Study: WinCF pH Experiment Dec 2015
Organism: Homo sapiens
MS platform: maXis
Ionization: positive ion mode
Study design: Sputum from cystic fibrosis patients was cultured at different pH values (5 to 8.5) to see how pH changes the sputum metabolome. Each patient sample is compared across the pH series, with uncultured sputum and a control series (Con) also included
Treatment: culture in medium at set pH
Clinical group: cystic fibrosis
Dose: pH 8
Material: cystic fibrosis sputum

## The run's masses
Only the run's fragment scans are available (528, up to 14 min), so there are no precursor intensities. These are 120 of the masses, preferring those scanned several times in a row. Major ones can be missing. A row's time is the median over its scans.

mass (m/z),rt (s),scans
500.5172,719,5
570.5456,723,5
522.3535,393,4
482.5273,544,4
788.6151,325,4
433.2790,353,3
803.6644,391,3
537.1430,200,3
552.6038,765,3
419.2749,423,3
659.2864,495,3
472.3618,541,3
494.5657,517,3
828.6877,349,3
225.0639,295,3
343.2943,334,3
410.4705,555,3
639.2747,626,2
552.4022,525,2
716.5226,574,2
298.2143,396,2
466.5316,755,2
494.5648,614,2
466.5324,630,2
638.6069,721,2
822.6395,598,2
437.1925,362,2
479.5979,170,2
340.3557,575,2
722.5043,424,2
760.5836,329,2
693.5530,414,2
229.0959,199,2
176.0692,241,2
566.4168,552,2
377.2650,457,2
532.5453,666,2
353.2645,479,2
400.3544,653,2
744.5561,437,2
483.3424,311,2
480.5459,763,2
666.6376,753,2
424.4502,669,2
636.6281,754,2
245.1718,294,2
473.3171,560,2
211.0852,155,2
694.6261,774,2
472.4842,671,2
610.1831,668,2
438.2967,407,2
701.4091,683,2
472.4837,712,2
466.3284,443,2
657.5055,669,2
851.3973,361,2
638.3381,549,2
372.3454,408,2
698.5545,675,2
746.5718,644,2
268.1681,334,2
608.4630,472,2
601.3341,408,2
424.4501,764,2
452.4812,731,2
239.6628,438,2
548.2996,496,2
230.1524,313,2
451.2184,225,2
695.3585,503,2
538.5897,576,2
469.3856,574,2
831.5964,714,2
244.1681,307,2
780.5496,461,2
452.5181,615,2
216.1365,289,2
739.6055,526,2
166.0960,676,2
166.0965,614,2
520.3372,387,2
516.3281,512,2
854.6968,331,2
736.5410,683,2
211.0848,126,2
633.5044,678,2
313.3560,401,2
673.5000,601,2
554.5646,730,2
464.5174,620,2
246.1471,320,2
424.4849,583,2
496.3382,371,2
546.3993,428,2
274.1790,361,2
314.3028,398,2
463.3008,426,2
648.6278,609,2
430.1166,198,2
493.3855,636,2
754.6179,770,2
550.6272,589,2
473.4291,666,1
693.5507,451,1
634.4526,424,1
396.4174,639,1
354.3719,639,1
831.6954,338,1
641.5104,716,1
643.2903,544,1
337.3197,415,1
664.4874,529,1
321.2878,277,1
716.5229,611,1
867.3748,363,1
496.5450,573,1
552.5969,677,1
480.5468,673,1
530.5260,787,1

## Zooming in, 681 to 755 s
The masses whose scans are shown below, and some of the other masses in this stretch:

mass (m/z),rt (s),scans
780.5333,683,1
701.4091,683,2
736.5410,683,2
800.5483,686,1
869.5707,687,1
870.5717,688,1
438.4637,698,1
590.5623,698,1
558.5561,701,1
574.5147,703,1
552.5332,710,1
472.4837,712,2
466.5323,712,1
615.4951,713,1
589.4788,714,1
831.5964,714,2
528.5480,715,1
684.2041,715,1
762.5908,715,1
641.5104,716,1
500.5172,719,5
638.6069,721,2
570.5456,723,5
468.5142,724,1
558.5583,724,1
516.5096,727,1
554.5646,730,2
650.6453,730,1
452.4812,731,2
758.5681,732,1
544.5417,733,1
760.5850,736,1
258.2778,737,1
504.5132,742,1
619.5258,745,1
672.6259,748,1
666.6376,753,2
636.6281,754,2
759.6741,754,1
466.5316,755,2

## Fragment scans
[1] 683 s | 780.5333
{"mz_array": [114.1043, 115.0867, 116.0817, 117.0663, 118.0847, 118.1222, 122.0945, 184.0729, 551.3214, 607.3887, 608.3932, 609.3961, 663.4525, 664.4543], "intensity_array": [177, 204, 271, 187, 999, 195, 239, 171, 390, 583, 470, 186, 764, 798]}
By mass alone: 118.1222 C6H16NO+, 118.0847 C5H12NO2+, 115.0867 C5H11N2O+. Formula: undetermined. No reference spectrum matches.

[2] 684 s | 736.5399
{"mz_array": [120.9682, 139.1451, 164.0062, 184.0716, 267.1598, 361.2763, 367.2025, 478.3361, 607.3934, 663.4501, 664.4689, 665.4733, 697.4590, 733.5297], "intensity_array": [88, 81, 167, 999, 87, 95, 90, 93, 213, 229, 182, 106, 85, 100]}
A weak lead: PS O-33:0, C39H78NO9P, [M+H]+. A better scan would help confirm this. Confidence 0.50.
Peak assignments: m/z 120.9682 C2H2O4P+; m/z 184.0716 C5H15NO4P+; m/z 267.1598 C15H23O4+; m/z 607.3934 C31H60O9P+; m/z 665.4733 C35H70O9P+ (C4H9N lost)

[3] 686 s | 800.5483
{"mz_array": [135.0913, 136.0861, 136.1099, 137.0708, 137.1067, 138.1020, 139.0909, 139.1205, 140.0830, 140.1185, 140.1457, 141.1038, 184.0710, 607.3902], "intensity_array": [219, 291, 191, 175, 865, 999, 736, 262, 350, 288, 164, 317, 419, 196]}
Ion formula probably C42H79N3O9P+. This ion alone may not settle the call. Confidence 0.56.
Peak assignments: m/z 135.0913 C8H11N2+; m/z 136.0861 C7H10N3+; m/z 137.0708 C7H9N2O+; m/z 137.1067 C8H13N2+; m/z 138.1020 C7H12N3+; m/z 140.1185 C7H14N3+; m/z 184.0710 C7H10N3O3+

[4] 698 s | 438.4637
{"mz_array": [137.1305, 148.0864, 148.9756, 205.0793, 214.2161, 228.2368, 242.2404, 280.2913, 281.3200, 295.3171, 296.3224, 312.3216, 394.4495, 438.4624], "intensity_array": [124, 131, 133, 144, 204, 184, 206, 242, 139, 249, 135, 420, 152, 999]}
Ion formula probably C29H60NO+. Some main peaks are unassigned, so the spectrum may be mixed.

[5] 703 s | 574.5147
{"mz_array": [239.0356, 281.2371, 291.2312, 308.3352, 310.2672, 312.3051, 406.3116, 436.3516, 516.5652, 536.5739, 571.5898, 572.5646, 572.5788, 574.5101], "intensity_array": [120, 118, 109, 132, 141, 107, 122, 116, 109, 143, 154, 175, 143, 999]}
Ion formula probably C35H69NNaO3+. This ion alone may not settle the call.

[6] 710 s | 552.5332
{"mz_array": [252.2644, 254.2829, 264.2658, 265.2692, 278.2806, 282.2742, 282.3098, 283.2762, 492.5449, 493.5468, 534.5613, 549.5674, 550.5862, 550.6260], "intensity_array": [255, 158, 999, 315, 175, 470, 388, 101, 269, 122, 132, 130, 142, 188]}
C35H70NO3+; most likely C35H69NO3 as [M+H]+. No structure assigned. Some main peaks are unassigned, so the spectrum may be mixed.

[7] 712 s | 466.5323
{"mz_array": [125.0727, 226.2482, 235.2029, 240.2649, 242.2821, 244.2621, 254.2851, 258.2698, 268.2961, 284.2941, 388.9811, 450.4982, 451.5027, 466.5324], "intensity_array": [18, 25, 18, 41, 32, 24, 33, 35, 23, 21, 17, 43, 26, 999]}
Ion formula probably C32H68N+.

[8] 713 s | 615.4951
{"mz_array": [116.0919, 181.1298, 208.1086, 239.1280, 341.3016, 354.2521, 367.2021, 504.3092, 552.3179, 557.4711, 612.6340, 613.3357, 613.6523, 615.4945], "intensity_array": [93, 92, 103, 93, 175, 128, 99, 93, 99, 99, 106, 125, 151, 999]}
Ion formula probably C39H67O5+. This ion alone may not settle the call.

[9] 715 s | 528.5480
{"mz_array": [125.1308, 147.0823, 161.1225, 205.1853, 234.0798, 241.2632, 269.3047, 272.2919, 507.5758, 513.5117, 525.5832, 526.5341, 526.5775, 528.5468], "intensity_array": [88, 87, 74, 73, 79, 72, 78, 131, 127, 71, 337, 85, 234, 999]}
Ion formula probably C35H71NNa+. This ion alone may not settle the call.

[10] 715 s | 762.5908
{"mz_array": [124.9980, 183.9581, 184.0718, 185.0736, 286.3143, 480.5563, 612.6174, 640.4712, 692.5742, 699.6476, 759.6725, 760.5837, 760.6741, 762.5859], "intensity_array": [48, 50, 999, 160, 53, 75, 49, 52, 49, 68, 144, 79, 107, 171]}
A weak lead: PC 34:0, C42H84NO8P, [M+H]+. A better scan would help confirm this. Confidence 0.68.
Peak assignments: m/z 184.0718 C5H15NO4P+

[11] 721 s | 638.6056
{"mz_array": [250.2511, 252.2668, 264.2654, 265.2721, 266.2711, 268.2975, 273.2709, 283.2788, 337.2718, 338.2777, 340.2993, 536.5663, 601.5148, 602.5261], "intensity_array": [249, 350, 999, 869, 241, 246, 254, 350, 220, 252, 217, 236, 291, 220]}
Ion formula probably C40H80NO4+. Some main peaks are unassigned, so the spectrum may be mixed.

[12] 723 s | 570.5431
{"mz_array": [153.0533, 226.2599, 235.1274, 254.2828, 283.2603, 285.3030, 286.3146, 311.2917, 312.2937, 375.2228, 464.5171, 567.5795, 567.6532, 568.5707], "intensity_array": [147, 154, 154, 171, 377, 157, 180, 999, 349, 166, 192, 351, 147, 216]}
Ion formula probably C35H72NO4+.

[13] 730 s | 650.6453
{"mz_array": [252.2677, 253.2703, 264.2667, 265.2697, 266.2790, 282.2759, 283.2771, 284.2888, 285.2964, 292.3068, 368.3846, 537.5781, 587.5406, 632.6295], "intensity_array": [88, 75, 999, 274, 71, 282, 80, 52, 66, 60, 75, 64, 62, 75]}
A weak lead: Cer 42:1;O2, C42H83NO3, [M+H]+. Confidence 0.58.
Peak assignments: m/z 252.2677 C17H34N+; m/z 264.2667 C18H34N+; m/z 368.3846 C24H50NO+; m/z 632.6295 C42H82NO2+ (H2O lost)

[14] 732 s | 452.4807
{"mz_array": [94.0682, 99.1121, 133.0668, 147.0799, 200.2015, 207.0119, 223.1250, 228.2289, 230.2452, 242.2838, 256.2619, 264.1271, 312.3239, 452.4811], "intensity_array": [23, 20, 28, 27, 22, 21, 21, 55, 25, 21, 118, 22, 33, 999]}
Ion formula probably C30H62NO+.

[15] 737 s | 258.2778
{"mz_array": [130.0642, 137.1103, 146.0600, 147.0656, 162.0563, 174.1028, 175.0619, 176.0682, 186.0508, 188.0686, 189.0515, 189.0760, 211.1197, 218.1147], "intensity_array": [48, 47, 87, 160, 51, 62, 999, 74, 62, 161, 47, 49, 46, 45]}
Ion formula probably C16H36NO+. Some main peaks are unassigned, so the spectrum may be mixed.

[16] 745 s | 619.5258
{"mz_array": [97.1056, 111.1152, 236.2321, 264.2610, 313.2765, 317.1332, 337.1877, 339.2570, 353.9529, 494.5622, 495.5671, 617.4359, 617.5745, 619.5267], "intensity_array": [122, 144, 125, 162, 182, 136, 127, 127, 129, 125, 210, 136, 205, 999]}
Ion formula probably C39H71O5+. A better scan would help confirm this. Some main peaks are unassigned, so the spectrum may be mixed.

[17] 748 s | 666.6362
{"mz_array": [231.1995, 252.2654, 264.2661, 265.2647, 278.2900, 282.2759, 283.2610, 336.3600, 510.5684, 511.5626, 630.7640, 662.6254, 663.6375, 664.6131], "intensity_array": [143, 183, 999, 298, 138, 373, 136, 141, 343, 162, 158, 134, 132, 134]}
Probably Cer 42:1;O3, C42H83NO4, as [M+H]+.

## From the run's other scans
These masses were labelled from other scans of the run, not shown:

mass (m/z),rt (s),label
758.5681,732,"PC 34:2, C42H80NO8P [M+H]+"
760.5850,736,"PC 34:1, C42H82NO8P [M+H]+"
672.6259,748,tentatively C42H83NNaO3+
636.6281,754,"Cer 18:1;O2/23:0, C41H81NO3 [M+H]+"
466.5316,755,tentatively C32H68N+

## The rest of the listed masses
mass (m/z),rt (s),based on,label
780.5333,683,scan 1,unlabelled
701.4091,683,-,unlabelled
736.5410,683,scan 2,"tentatively PS O-33:0, C39H78NO9P [M+H]+"
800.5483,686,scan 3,tentatively C42H79N3O9P+
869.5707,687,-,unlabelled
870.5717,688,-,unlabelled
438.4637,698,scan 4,tentatively C29H60NO+ (the spectrum may be mixed)
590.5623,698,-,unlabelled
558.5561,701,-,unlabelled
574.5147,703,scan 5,tentatively C35H69NNaO3+
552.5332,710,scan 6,probably C35H69NO3 [M+H]+ (the spectrum may be mixed)
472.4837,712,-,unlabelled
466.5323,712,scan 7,tentatively C32H68N+
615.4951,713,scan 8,tentatively C39H67O5+
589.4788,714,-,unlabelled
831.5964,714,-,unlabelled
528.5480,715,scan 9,tentatively C35H71NNa+
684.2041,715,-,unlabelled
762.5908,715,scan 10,"tentatively PC 34:0, C42H84NO8P [M+H]+"
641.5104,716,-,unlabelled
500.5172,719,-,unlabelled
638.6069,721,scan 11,tentatively C40H80NO4+ (the spectrum may be mixed)
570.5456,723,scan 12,tentatively C35H72NO4+
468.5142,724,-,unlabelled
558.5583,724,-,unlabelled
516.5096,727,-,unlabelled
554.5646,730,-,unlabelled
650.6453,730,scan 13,"tentatively Cer 42:1;O2, C42H83NO3 [M+H]+"
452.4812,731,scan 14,tentatively C30H62NO+
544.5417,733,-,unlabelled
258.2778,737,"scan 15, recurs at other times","tentatively C16H36NO+ (the spectrum may be mixed) (perhaps background, or a peak's tail)"
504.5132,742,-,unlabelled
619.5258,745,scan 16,tentatively C39H71O5+ (the spectrum may be mixed)
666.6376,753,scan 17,"likely Cer 42:1;O3, C42H83NO4 [M+H]+"
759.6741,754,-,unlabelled